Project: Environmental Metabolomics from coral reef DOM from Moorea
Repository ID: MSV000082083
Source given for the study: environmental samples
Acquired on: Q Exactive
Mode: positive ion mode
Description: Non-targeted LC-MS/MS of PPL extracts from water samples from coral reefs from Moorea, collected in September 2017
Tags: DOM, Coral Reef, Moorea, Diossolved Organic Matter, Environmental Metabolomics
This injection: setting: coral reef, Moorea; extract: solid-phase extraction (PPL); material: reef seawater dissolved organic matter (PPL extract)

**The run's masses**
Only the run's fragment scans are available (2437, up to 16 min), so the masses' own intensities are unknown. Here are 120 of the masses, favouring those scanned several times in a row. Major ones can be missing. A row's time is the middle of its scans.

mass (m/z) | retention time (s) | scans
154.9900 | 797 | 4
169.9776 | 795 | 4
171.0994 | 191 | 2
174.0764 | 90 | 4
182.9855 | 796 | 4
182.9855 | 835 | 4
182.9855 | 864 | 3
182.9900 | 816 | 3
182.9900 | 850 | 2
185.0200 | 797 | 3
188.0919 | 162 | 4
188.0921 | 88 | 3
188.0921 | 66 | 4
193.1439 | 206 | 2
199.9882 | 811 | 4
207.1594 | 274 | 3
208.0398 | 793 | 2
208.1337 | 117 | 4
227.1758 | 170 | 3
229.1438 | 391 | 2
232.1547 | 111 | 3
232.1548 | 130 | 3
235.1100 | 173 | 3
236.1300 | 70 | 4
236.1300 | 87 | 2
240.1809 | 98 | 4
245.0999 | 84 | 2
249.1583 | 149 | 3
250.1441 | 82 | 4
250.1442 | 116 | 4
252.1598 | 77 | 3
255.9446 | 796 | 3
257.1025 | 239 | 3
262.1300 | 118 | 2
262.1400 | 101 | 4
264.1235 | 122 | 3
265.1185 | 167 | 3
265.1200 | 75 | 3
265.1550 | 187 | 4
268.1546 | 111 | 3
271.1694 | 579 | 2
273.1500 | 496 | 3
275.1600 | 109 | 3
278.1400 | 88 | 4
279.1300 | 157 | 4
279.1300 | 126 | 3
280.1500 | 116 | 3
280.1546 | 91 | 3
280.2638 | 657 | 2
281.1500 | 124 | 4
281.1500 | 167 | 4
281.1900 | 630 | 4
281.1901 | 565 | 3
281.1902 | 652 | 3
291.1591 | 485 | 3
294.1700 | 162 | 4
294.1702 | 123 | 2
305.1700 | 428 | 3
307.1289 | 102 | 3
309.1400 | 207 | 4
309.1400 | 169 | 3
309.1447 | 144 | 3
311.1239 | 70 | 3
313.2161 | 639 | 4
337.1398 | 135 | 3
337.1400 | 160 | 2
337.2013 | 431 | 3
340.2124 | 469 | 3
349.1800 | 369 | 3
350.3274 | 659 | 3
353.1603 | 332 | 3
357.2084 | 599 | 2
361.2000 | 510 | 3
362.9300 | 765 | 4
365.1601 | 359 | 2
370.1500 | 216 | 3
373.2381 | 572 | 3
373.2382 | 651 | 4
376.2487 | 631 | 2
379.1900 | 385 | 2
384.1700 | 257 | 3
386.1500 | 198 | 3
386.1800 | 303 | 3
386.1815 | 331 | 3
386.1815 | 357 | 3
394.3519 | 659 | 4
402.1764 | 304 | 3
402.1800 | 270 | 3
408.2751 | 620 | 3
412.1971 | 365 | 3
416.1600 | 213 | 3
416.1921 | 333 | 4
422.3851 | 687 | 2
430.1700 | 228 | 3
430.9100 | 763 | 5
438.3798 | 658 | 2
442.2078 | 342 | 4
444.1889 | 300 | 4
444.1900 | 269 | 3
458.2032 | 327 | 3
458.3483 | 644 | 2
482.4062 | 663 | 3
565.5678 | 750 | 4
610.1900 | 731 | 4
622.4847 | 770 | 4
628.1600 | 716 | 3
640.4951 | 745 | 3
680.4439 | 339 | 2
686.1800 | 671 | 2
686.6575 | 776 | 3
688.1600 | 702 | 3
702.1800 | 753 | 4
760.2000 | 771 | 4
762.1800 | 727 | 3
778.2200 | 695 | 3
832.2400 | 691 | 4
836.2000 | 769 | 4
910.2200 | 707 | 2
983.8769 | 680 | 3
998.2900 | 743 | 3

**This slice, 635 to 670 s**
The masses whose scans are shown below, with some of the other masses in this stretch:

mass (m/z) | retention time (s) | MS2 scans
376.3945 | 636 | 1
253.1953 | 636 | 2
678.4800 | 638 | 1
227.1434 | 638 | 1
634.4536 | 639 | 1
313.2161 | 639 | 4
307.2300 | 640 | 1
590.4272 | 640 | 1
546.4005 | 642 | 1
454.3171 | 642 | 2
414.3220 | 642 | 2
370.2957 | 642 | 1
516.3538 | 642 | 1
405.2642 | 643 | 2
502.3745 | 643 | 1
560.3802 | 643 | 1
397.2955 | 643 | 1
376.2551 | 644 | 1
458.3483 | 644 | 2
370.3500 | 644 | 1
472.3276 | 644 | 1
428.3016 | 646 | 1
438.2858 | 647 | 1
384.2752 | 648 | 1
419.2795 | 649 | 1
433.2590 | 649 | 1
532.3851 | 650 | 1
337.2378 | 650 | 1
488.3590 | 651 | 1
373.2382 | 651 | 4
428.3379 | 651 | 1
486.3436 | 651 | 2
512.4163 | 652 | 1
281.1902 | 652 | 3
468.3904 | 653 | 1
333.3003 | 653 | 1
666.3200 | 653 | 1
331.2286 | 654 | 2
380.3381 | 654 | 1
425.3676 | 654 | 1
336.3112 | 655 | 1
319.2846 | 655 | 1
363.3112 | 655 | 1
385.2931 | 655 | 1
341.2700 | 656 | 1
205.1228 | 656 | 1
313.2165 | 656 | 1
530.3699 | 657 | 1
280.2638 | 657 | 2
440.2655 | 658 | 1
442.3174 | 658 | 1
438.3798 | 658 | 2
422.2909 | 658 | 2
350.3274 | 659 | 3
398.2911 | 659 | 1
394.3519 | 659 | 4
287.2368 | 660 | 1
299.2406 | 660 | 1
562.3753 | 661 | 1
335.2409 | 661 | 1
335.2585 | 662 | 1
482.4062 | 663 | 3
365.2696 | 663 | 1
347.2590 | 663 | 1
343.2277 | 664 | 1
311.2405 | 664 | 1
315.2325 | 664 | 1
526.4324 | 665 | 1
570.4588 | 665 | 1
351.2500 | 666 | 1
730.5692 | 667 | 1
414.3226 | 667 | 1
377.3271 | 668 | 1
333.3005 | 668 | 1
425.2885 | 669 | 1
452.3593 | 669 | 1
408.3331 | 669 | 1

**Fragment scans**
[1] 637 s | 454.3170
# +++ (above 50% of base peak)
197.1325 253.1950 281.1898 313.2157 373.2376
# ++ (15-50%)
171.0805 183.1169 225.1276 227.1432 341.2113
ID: Ion C25H44NO6+, likely [M+NH4]+ of C25H40O6; structure open. (p = 0.96).
Chance of each structure for C25H40O6 [M+NH4]+: 0.12 COC1CC2(OC)OC(OC)C3C(OC(C)=O)CC(C(C)=CCC=C(C)C)C3C2C1C; 0.88 none of these
Peak assignments: 171.0805: C12H11O+; 183.1169: C14H15+; 197.1325: C15H17+; 225.1276: C16H17O+; 227.1432: C16H19O+; 341.2113: C22H29O3+; 373.2376: C23H33O4+

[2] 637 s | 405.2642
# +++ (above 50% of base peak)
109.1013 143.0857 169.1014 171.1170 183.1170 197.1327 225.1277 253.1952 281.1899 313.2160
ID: Composition C24H37O5+; not identified further. (p = 0.99).
Peak assignments: 109.1013: C8H13+; 143.0857: C11H11+; 169.1014: C13H13+; 171.1170: C13H15+; 183.1170: C14H15+; 197.1327: C15H17+; 253.1952: C19H25+ loss of C5H12O5; 313.2160: C21H29O2+ loss of C3H8O3

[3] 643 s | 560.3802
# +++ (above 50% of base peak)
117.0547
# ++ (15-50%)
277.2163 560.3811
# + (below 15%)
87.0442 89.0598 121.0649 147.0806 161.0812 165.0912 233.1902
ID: Ion C29H54NO9+, likely [M+NH4]+ of C29H50O9; structure open. (p = 0.99). Class: Benzene and substituted derivatives.
Chance of each structure for C29H50O9 [M+NH4]+: 0.22 COC(=O)COCCOCCOCCOCCOCCOCCOc1ccc(C(C)(C)CC(C)(C)C)cc1 (in silico); 0.04 CCCCCCCCc1ccc(OCCOCCOCCOCCOCCOCCOCC(=O)OC)cc1; 0.74 none of these
Peak assignments: 87.0442: C4H7O2+; 89.0598: C4H9O2+; 117.0547: C5H9O3+; 121.0649: C8H9O+; 147.0806: C10H11O+; 161.0812: C7H13O4+; 165.0912: C10H13O2+; 233.1902: C16H25O+; 277.2163: C18H29O2+; 560.3811: C29H54NO9+ (precursor)

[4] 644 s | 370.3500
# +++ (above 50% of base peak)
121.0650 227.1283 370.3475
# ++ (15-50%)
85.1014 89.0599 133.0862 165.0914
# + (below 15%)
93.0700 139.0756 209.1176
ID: Fragments with one fitting formula: 165.0914 C10H13O2+, 133.0862 C6H13O3+, 121.0650 C8H9O+, 93.0700 C7H9+, 89.0599 C4H9O2+, 85.1014 C6H13+. Often a marker: 133.0862 (polyethylene glycol unit), 89.0599 (polyethylene glycol unit); isomers are possible. Formula: undetermined. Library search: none.

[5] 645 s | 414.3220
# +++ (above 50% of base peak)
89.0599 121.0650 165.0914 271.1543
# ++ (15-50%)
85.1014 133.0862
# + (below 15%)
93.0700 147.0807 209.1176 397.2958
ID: Ion C23H44NO5+, likely [M+NH4]+ of C23H40O5; structure open. (p = 1.00).
Peak assignments: 85.1014: C6H13+; 93.0700: C7H9+; 121.0650: C8H9O+; 147.0807: C10H11O+; 165.0914: C10H13O2+; 209.1176: C12H17O3+; 271.1543: C14H23O5+ loss of C9H21N; 397.2958: C23H41O5+ loss of NH3

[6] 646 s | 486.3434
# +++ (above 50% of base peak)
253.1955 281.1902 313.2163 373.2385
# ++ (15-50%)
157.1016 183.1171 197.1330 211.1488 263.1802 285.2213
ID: Tentative composition C26H48NO7+. (p = 0.54).
Chance of each structure for C26H44O7 [M+NH4]+: 0.19 CCCCCC(=O)OC1C2CCC3C(C)(O)C4CC(O)C(C)(C)C4(O)C(O)CC13CC2(C)O; 0.81 none of these
Peak assignments: 157.1016: C12H13+; 183.1171: C14H15+; 197.1330: C15H17+; 211.1488: C16H19+; 253.1955: C19H25+; 263.1802: C20H23+; 373.2385: C23H33O4+

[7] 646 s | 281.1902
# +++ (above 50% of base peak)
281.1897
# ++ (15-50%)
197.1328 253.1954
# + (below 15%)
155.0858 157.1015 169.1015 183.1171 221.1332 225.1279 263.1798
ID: Composition C20H25O+; not identified further. (p = 1.00).
Peak assignments: 155.0858: C12H11+ loss of C8H14O; 157.1015: C12H13+ loss of C8H12O; 169.1015: C13H13+ loss of C7H12O; 183.1171: C14H15+ loss of C6H10O; 197.1328: C15H17+ loss of C5H8O; 221.1332: C17H17+ loss of C3H8O; 225.1279: C16H17O+ loss of C4H8; 253.1954: C19H25+ loss of CO; 263.1798: C20H23+ loss of H2O; 281.1897: C20H25O+ (precursor)

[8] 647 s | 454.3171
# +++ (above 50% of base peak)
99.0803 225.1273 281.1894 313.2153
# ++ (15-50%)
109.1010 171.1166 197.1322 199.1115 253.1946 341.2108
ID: Ion C25H44NO6+, likely [M+NH4]+ of C25H40O6; structure open. (p = 0.98).
Chance of each structure for C25H40O6 [M+NH4]+: 0.12 COC1CC2(OC)OC(OC)C3C(OC(C)=O)CC(C(C)=CCC=C(C)C)C3C2C1C; 0.88 none of these
Peak assignments: 99.0803: C6H11O+; 109.1010: C8H13+; 171.1166: C13H15+; 197.1322: C15H17+; 199.1115: C14H15O+; 225.1273: C16H17O+; 341.2108: C22H29O3+

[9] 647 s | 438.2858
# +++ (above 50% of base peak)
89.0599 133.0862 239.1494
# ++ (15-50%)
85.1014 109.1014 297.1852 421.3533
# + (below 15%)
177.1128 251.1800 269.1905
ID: Ion C24H40NO6+, likely [M+NH4]+ of C24H36O6; structure open. (p = 0.98).
Peak assignments: 85.1014: C6H13+; 109.1014: C8H13+; 239.1494: C10H23O6+ loss of C14H17N

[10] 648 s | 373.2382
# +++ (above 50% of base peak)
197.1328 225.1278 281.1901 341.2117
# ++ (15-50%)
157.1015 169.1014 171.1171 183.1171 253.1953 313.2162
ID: Composition C23H33O4+; not identified further. (p = 1.00).
Peak assignments: 157.1015: C12H13+; 169.1014: C13H13+; 171.1171: C13H15+; 183.1171: C14H15+ loss of C9H18O4; 197.1328: C15H17+ loss of C8H16O4; 225.1278: C16H17O+ loss of C7H16O3; 253.1953: C19H25+ loss of C4H8O4; 281.1901: C20H25O+ loss of C3H8O3; 313.2162: C21H29O2+ loss of C2H4O2; 341.2117: C22H29O3+ loss of CH4O

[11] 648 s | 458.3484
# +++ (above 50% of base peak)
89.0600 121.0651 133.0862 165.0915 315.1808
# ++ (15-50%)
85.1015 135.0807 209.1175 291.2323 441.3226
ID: Ion C25H48NO6+, likely [M+NH4]+ of C25H44O6; structure open. (p = 0.98). Class: Benzene and substituted derivatives.
Chance of each structure for C25H44O6 [M+NH4]+: 0.28 CCCCCCC(C)(C)c1ccc(OCCOCCOCCOCCOCCO)cc1; 0.14 CCCCCCCCCc1ccc(OCCOCCOCCOCCOCCO)cc1; 0.58 none of these
Peak assignments: 85.1015: C6H13+; 121.0651: C8H9O+; 135.0807: C9H11O+; 165.0915: C10H13O2+; 209.1175: C12H17O3+; 315.1808: C16H27O6+ loss of C9H21N; 441.3226: C25H45O6+ loss of NH3

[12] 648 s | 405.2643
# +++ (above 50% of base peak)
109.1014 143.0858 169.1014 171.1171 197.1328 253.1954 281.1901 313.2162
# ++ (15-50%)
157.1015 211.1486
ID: Composition C24H37O5+; not identified further. (p = 0.99).
Peak assignments: 109.1014: C8H13+; 143.0858: C11H11+; 157.1015: C12H13+; 169.1014: C13H13+; 171.1171: C13H15+; 197.1328: C15H17+; 211.1486: C16H19+ loss of C8H18O5; 253.1954: C19H25+ loss of C5H12O5; 313.2162: C21H29O2+ loss of C3H8O3

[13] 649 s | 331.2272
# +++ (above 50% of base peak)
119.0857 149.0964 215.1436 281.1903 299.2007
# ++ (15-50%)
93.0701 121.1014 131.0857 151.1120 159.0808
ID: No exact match. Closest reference: prostaglandin J2, CCCCCC(O)C=CC1=C(C=CCCCCC(=O)O)CCC1=O ([M+H-H2O]+ 317.2111), shifted by +14.0157 (+CH2). 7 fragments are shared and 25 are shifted. Ion formula C21H31O3+. Treat the relationship as a lead only.
Peak assignments: 93.0701: C7H9+; 119.0857: C9H11+; 131.0857: C10H11+; 149.0964: C10H13O+ loss of C11H18O2; 159.0808: C11H11O+ loss of C10H20O2; 215.1436: C15H19O+ loss of C6H12O2; 281.1903: C20H25O+; 299.2007: C20H27O2+ loss of CH4O

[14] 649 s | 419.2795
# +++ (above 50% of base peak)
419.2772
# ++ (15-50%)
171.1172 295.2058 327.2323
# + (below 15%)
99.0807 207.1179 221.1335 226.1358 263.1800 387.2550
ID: Fragments with one fitting formula: 171.1172 C13H15+, 99.0807 C6H11O+. Formula: undetermined. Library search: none.

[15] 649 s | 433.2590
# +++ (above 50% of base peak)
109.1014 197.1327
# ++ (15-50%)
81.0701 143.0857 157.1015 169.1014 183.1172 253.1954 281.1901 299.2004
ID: Composition C25H37O6+; not identified further. (p = 1.00).
Peak assignments: 81.0701: C6H9+; 109.1014: C8H13+; 143.0857: C11H11+; 157.1015: C12H13+; 169.1014: C13H13+; 183.1172: C14H15+; 197.1327: C15H17+; 253.1954: C19H25+ loss of C6H12O6; 281.1901: C20H25O+ loss of C5H12O5; 299.2004: C20H27O2+ loss of C5H10O4

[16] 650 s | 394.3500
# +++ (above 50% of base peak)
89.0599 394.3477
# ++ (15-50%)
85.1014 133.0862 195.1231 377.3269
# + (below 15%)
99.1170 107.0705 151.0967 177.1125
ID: Fragments with one fitting formula: 151.0967 C6H15O4+, 133.0862 C6H13O3+, 107.0705 C4H11O3+, 89.0599 C4H9O2+, 85.1014 C6H13+. Often a marker: 133.0862 (polyethylene glycol unit), 89.0599 (polyethylene glycol unit); isomers are possible. Formula: undetermined. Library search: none.

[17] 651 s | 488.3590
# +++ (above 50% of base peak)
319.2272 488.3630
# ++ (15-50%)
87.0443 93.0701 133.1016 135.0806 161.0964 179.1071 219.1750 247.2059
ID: Tentative formulas, best first: C26H50NO7+ 0.59. If C26H50NO7+: fragment formulas: 247.2059 C17H27O+, 219.1750 C15H23O+, 179.1071 C11H15O2+, 161.0964 C11H13O+, 135.0806 C9H11O+, 133.1016 C10H13+, 93.0701 C7H9+, 87.0443 C4H7O2+. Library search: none.

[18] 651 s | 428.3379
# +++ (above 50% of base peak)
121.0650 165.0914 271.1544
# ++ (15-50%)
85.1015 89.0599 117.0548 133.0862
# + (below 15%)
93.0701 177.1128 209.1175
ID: Composition C24H46NO5+; not identified further. (p = 1.00).
Peak assignments: 85.1015: C6H13+; 93.0701: C7H9+; 117.0548: C5H9O3+; 121.0650: C8H9O+; 165.0914: C10H13O2+; 209.1175: C12H17O3+; 271.1544: C14H23O5+ loss of C10H23N

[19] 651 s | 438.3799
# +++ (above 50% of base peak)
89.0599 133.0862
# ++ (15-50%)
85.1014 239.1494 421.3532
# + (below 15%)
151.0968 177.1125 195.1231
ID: Ion C23H52NO6+, likely [M+NH4]+ of C23H48O6; structure open. (p = 0.99). Class: Organooxygen compounds.
Peak assignments: 85.1014: C6H13+; 151.0968: C6H15O4+; 195.1231: C8H19O5+; 239.1494: C10H23O6+ loss of C13H29N; 421.3532: C23H49O6+ loss of NH3

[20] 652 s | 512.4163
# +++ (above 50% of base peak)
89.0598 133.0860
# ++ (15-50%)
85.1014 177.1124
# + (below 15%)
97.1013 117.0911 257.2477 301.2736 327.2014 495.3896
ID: [M+NH4]+ of C26H54O8; probably Dodecylheptaglycol, CCCCCCCCCCCCOCCOCCOCCOCCOCCOCCOCCO or a near isomer. (p = 0.70). Class: Organooxygen compounds.
Peak assignments: 85.1014: C6H13+; 89.0598: C4H9O2+; 97.1013: C7H13+; 117.0911: C6H13O2+; 133.0860: C6H13O3+; 177.1124: C8H17O4+; 257.2477: C16H33O2+; 327.2014: C14H31O8+ loss of C12H27N; 495.3896: C26H55O8+ loss of NH3

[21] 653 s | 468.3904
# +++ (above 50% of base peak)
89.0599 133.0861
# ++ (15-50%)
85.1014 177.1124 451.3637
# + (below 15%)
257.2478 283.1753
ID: Ion C24H54NO7+, likely [M+NH4]+ of C24H50O7; structure open. (p = 0.82). Class: Organooxygen compounds.
Chance of each structure for C24H50O7 [M+NH4]+: 0.38 Hexaethylene glycol monododecyl ether, CCCCCCCCCCCCOCCOCCOCCOCCOCCOCCO; 0.05 CCCCCCCCCCC(C)OCCOCCOCCOCCOCCOCCO (in silico); 0.57 none of these
Peak assignments: 85.1014: C6H13+; 257.2478: C16H33O2+; 283.1753: C12H27O7+ loss of C12H27N; 451.3637: C24H51O7+ loss of NH3

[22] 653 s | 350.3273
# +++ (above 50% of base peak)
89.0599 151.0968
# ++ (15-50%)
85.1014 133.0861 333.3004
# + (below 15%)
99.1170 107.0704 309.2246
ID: Tentatively 2-[2-(2-tridecoxyethoxy)ethoxy]ethanol, CCCCCCCCCCCCCOCCOCCOCCO or a related isomer (C19H40O4, [M+NH4]+). (p = 0.57). Class: Organooxygen compounds.
Peak assignments: 85.1014: C6H13+; 99.1170: C7H15+; 107.0704: C4H11O3+; 151.0968: C6H15O4+ loss of C13H29N; 333.3004: C19H41O4+ loss of NH3

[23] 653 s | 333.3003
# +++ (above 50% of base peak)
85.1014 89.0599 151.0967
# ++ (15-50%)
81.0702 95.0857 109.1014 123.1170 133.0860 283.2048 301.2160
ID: Tentative composition C19H41O4+. (p = 0.57).
Peak assignments: 81.0702: C6H9+; 85.1014: C6H13+; 95.0857: C7H11+; 109.1014: C8H13+; 123.1170: C9H15+; 151.0967: C6H15O4+ loss of C13H26

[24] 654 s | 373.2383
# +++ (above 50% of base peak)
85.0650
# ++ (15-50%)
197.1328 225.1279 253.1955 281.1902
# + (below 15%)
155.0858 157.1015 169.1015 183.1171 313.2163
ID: Composition C23H33O4+; not identified further. (p = 1.00).
Peak assignments: 85.0650: C5H9O+; 155.0858: C12H11+; 157.1015: C12H13+; 169.1015: C13H13+; 183.1171: C14H15+ loss of C9H18O4; 197.1328: C15H17+ loss of C8H16O4; 225.1279: C16H17O+ loss of C7H16O3; 253.1955: C19H25+ loss of C4H8O4; 281.1902: C20H25O+ loss of C3H8O3; 313.2163: C21H29O2+ loss of C2H4O2

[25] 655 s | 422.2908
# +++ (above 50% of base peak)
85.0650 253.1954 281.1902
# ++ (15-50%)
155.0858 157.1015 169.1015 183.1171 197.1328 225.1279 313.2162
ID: Ion C24H40NO5+, likely [M+NH4]+ of C24H36O5; structure open. (p = 0.98).
Peak assignments: 85.0650: C5H9O+; 155.0858: C12H11+; 157.1015: C12H13+; 169.1015: C13H13+; 183.1171: C14H15+; 197.1328: C15H17+; 225.1279: C16H17O+; 313.2162: C21H29O2+

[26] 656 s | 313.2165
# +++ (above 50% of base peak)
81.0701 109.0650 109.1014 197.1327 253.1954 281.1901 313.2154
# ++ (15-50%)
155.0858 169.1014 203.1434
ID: Composition C21H29O2+; not identified further. (p = 1.00).
Peak assignments: 81.0701: C6H9+; 109.0650: C7H9O+; 109.1014: C8H13+; 155.0858: C12H11+ loss of C9H18O2; 169.1014: C13H13+ loss of C8H16O2; 197.1327: C15H17+ loss of C6H12O2; 203.1434: C14H19O+ loss of C7H10O; 253.1954: C19H25+ loss of C2H4O2; 281.1901: C20H25O+ loss of CH4O; 313.2154: C21H29O2+ (precursor)

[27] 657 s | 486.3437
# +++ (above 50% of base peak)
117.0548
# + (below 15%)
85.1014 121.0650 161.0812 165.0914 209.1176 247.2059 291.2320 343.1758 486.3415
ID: Tentatively CCCCCCCCCc1ccc(OCCOCCOCCOCCOCC(=O)OC)cc1 or a related isomer (C26H44O7, [M+NH4]+). (p = 0.51).
Peak assignments: 85.1014: C6H13+; 117.0548: C5H9O3+; 121.0650: C8H9O+; 161.0812: C7H13O4+; 165.0914: C10H13O2+; 209.1176: C12H17O3+; 247.2059: C17H27O+; 291.2320: C19H31O2+ loss of C7H17NO5; 343.1758: C17H27O7+ loss of C9H21N; 486.3415: C26H48NO7+ (precursor)

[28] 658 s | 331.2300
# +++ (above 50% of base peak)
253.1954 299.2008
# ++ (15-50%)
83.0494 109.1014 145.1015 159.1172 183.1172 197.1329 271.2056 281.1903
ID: Probably not a sample metabolite as such: calcium adduct ion, CaC18H33N3+. (p = 0.51)

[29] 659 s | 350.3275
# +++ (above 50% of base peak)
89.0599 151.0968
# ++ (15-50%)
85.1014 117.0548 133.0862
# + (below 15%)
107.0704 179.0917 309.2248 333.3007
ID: Ion C19H44NO4+, likely [M+NH4]+ of C19H40O4; structure open. (p = 0.99).
Chance of each structure for C19H40O4 [M+NH4]+: 0.48 2-[2-(2-tridecoxyethoxy)ethoxy]ethanol, CCCCCCCCCCCCCOCCOCCOCCO; 0.52 none of these
Peak assignments: 85.1014: C6H13+; 107.0704: C4H11O3+; 117.0548: C5H9O3+; 151.0968: C6H15O4+ loss of C13H29N; 333.3007: C19H41O4+ loss of NH3

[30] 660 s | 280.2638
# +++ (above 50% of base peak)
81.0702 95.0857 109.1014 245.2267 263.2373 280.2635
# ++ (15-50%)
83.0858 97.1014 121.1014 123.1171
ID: Composition C18H34NO+; not identified further. (p = 1.00). Class: Fatty Acyls.
Peak assignments: 81.0702: C6H9+ loss of C12H25NO; 83.0858: C6H11+ loss of C12H23NO; 95.0857: C7H11+ loss of C11H23NO; 97.1014: C7H13+ loss of C11H21NO; 109.1014: C8H13+ loss of C10H21NO; 121.1014: C9H13+ loss of C9H21NO; 123.1171: C9H15+ loss of C9H19NO; 245.2267: C18H29+ loss of H2O + NH3; 263.2373: C18H31O+ loss of NH3; 280.2635: C18H34NO+ (precursor)

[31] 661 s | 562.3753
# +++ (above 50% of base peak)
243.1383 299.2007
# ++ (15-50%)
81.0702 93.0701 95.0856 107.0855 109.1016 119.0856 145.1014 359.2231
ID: Ion C32H52NO7+, likely [M+NH4]+ of C32H48O7; structure open. (p = 0.99).
Peak assignments: 81.0702: C6H9+; 93.0701: C7H9+; 95.0856: C7H11+; 107.0855: C8H11+; 109.1016: C8H13+; 119.0856: C9H11+; 243.1383: C16H19O2+; 299.2007: C20H27O2+; 359.2231: C22H31O4+

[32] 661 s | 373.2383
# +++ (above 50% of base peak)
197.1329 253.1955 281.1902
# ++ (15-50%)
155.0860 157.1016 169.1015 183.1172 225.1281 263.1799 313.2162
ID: Composition C23H33O4+; not identified further. (p = 1.00).
Peak assignments: 155.0860: C12H11+; 157.1016: C12H13+; 169.1015: C13H13+; 183.1172: C14H15+ loss of C9H18O4; 197.1329: C15H17+ loss of C8H16O4; 225.1281: C16H17O+ loss of C7H16O3; 253.1955: C19H25+ loss of C4H8O4; 263.1799: C20H23+; 281.1902: C20H25O+ loss of C3H8O3; 313.2162: C21H29O2+ loss of C2H4O2

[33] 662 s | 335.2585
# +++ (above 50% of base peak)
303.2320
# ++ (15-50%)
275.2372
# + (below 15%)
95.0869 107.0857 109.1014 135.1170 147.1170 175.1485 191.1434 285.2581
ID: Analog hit: a known compound | C=C1CCC2C(C)(C)CCCC2(C)C1CCC(=CC(=O)OC)COC(C)=O | [M+H]+ | delta -42.0106 | -C2H2O. (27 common, 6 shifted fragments) Formula C21H34O3, [M+H]+. Treat the relationship as a lead only.
Peak assignments: 107.0857: C8H11+; 109.1014: C8H13+; 135.1170: C10H15+; 147.1170: C11H15+ loss of C10H20O3; 175.1485: C13H19+ loss of C8H16O3; 275.2372: C19H31O+ loss of C2H4O2; 303.2320: C20H31O2+ loss of CH4O

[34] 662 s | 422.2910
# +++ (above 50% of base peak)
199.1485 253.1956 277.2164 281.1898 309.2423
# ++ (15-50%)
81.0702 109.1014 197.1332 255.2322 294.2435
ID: Composition C24H40NO5+; not identified further. (p = 1.00).
Peak assignments: 81.0702: C6H9+; 109.1014: C8H13+; 197.1332: C15H17+; 199.1485: C15H19+; 255.2322: C16H31O2+ loss of C8H9NO3; 277.2164: C18H29O2+ loss of C6H11NO3; 294.2435: C18H32NO2+ loss of C6H8O3; 309.2423: C19H33O3+ loss of C5H7NO2

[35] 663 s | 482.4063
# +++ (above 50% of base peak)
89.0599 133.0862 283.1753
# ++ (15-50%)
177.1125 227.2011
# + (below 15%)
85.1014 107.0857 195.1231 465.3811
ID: Ion C25H56NO7+, likely [M+NH4]+ of C25H52O7; structure open. (p = 0.89). Class: Organooxygen compounds.
Chance of each structure for C25H52O7 [M+NH4]+: 0.28 CCCCCCCCCCCCCOCCOCCOCCOCCOCCOCCO; 0.06 CCCCCCCCCCCC(C)OCCOCCOCCOCCOCCOCCO (in silico); 0.66 none of these
Peak assignments: 85.1014: C6H13+; 107.0857: C8H11+; 195.1231: C8H19O5+; 227.2011: C14H27O2+; 283.1753: C12H27O7+ loss of C13H29N

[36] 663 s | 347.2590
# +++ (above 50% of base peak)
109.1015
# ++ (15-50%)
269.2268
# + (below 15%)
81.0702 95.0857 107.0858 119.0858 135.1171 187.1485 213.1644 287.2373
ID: Composition C22H35O3+; not identified further. (p = 1.00).
Peak assignments: 81.0702: C6H9+; 95.0857: C7H11+; 107.0858: C8H11+; 109.1015: C8H13+; 119.0858: C9H11+; 135.1171: C10H15+; 187.1485: C14H19+ loss of C8H16O3; 213.1644: C16H21+ loss of C6H14O3; 269.2268: C20H29+ loss of C2H6O3; 287.2373: C20H31O+ loss of C2H4O2

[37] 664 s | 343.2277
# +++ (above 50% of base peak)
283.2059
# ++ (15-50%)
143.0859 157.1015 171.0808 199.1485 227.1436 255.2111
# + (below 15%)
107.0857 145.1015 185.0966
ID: Level 3: related to the [M+H-2H2O]+ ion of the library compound, CC(=O)OCC(=CC(=O)O)CCC1C(C=O)=CC(O)C2C(C)(C)CCCC12C, with +H2 -O (-13.9793 Da). (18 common, 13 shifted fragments) That gives C22H31O3+. The scaffold is a hypothesis.
Peak assignments: 107.0857: C8H11+; 143.0859: C11H11+; 157.1015: C12H13+ loss of C10H18O3; 185.0966: C13H13O+ loss of C9H18O2; 199.1485: C15H19+ loss of C7H12O3; 227.1436: C16H19O+ loss of C6H12O2; 255.2111: C19H27+ loss of C3H4O3; 283.2059: C20H27O+ loss of C2H4O2

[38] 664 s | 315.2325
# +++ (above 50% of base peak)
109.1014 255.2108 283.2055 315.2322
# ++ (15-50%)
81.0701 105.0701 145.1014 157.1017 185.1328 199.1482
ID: Composition C21H31O2+; not identified further. (p = 0.99).
Peak assignments: 81.0701: C6H9+; 105.0701: C8H9+; 109.1014: C8H13+; 157.1017: C12H13+ loss of C9H18O2; 185.1328: C14H17+ loss of C7H14O2; 199.1482: C15H19+ loss of C6H12O2; 255.2108: C19H27+ loss of C2H4O2; 283.2055: C20H27O+ loss of CH4O; 315.2322: C21H31O2+ (precursor)

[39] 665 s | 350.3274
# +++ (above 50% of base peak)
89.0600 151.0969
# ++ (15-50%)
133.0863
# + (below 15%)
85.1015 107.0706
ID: Ion C19H44NO4+, likely [M+NH4]+ of C19H40O4; structure open. (p = 0.94). Class: Organooxygen compounds.
Chance of each structure for C19H40O4 [M+NH4]+: 0.50 2-[2-(2-tridecoxyethoxy)ethoxy]ethanol, CCCCCCCCCCCCCOCCOCCOCCO; 0.09 2-[2-(2-tridecan-2-yloxyethoxy)ethoxy]ethanol, CCCCCCCCCCCC(C)OCCOCCOCCO; 0.41 none of these
Peak assignments: 85.1015: C6H13+; 107.0706: C4H11O3+; 151.0969: C6H15O4+ loss of C13H29N

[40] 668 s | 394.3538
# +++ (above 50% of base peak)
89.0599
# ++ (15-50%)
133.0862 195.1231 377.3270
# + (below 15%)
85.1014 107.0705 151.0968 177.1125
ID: Ion C21H48NO5+, likely [M+NH4]+ of C21H44O5; structure open. (p = 0.99). Class: Organooxygen compounds.
Chance of each structure for C21H44O5 [M+NH4]+: 0.39 2-[2-[2-(2-tridecoxyethoxy)ethoxy]ethoxy]ethanol, CCCCCCCCCCCCCOCCOCCOCCOCCO; 0.11 2-[2-[2-[2-(11-methyldodecoxy)ethoxy]ethoxy]ethoxy]ethanol, CC(C)CCCCCCCCCCOCCOCCOCCOCCO; 0.03 CCCCCCCCCC(C)CCOCCOCCOCCOCCO (in silico); 0.47 none of these
Peak assignments: 85.1014: C6H13+; 107.0705: C4H11O3+; 151.0968: C6H15O4+; 195.1231: C8H19O5+ loss of C13H29N; 377.3270: C21H45O5+ loss of NH3

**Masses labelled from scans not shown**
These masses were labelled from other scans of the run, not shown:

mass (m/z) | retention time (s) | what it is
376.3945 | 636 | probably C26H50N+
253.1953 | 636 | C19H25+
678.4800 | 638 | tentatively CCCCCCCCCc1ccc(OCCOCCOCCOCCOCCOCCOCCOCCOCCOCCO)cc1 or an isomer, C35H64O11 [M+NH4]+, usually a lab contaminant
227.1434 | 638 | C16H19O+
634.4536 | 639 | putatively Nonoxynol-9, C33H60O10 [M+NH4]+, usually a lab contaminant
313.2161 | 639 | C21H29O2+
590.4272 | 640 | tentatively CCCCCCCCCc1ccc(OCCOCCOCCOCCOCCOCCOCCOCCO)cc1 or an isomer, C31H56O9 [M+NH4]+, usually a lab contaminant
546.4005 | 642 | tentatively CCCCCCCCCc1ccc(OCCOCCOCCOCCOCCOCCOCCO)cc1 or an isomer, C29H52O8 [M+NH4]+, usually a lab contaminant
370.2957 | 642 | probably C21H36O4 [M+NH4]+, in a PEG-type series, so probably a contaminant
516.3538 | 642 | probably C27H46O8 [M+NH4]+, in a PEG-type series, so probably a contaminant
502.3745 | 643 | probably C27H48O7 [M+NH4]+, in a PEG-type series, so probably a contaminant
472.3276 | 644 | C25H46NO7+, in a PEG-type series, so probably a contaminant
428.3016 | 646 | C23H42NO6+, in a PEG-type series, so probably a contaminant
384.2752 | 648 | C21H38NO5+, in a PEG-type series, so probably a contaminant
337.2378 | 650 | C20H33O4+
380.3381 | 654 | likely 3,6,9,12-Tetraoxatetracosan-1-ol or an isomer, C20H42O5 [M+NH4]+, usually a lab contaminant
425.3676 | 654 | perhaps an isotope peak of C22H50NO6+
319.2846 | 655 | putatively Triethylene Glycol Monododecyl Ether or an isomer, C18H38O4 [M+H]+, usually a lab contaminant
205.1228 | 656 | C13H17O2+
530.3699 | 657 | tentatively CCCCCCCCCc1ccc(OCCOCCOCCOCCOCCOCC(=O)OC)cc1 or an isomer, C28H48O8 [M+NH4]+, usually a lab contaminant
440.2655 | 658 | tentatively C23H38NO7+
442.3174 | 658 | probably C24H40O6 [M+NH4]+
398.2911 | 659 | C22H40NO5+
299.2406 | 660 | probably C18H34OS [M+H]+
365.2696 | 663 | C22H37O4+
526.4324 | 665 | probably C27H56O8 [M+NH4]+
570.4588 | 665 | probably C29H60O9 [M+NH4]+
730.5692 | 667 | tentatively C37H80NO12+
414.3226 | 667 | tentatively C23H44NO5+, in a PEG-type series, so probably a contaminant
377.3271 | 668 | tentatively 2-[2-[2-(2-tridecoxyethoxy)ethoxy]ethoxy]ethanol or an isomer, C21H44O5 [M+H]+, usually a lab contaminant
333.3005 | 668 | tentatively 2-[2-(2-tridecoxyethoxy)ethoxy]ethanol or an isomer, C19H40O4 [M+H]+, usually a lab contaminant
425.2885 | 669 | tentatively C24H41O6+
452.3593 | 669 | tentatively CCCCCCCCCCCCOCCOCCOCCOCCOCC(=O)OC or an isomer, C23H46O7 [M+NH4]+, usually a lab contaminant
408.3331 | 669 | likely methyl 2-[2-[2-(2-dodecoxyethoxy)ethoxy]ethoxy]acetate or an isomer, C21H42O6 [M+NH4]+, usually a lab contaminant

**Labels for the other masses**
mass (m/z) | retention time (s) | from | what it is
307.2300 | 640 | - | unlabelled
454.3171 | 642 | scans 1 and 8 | probably C25H40O6 [M+NH4]+
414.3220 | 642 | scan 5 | probably C23H40O5 [M+NH4]+, in a PEG-type series, so probably a contaminant
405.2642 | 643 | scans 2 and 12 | C24H37O5+
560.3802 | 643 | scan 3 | probably C29H50O9 [M+NH4]+, in a PEG-type series, so probably a contaminant
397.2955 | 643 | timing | probably [M+H]+ of the molecule that gives 414.3220 (C23H40O5), in a PEG-type series, so probably a contaminant
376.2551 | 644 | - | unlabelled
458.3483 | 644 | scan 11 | probably C25H44O6 [M+NH4]+, in a PEG-type series, so probably a contaminant
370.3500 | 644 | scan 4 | unlabelled
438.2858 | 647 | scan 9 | probably C24H36O6 [M+NH4]+
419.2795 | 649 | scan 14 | unlabelled
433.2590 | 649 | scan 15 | C25H37O6+
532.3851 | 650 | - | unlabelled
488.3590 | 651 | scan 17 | unlabelled
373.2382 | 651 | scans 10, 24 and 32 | C23H33O4+
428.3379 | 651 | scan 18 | C24H46NO5+
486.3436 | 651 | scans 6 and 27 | tentatively CCCCCCCCCc1ccc(OCCOCCOCCOCCOCC(=O)OC)cc1 or an isomer, C26H44O7 [M+NH4]+, usually a lab contaminant
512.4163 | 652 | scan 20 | likely Dodecylheptaglycol or an isomer, C26H54O8 [M+NH4]+, usually a lab contaminant
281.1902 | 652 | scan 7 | C20H25O+
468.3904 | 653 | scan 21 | probably C24H50O7 [M+NH4]+
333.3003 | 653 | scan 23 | tentatively C19H41O4+
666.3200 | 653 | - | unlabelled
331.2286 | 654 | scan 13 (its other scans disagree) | C21H31O3+
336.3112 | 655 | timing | probably [M+NH4]+ of the molecule that gives 319.2846 (putatively Triethylene Glycol Monododecyl Ether or an isomer), usually a lab contaminant
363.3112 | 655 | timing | probably [M+H]+ of the molecule that gives 380.3381 (likely 3,6,9,12-Tetraoxatetracosan-1-ol or an isomer), usually a lab contaminant
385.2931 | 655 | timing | probably [M+Na]+ of the molecule that gives 380.3381 (likely 3,6,9,12-Tetraoxatetracosan-1-ol or an isomer), usually a lab contaminant
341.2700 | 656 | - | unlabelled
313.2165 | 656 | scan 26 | C21H29O2+
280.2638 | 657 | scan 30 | C18H34NO+
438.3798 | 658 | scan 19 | probably C23H48O6 [M+NH4]+
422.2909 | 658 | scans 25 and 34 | probably C24H36O5 [M+NH4]+
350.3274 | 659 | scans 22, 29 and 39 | tentatively 2-[2-(2-tridecoxyethoxy)ethoxy]ethanol or an isomer, C19H40O4 [M+NH4]+, usually a lab contaminant
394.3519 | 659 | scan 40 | probably C21H44O5 [M+NH4]+
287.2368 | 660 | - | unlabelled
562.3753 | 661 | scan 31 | probably C32H48O7 [M+NH4]+
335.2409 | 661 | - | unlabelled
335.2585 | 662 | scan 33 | probably C21H34O3 [M+H]+
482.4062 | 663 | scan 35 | probably C25H52O7 [M+NH4]+
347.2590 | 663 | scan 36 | C22H35O3+
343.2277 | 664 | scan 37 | C22H31O3+
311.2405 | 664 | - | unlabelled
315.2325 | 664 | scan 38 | C21H31O2+
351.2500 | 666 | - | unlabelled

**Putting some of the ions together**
- At 642 s, 2 masses probably come from one molecule, C23H40O5, in a PEG-type series, so probably a contaminant: 414.3220 [M+NH4]+ and 397.2955 [M+H]+.
- At 654 s, 3 masses probably come from one molecule, likely 3,6,9,12-Tetraoxatetracosan-1-ol or an isomer (C20H42O5), usually a lab contaminant: 380.3381 [M+NH4]+, 363.3112 [M+H]+ and 385.2931 [M+Na]+.
- At 655 s, 2 masses probably come from one molecule, putatively Triethylene Glycol Monododecyl Ether or an isomer (C18H38O4), usually a lab contaminant: 319.2846 [M+H]+ and 336.3112 [M+NH4]+.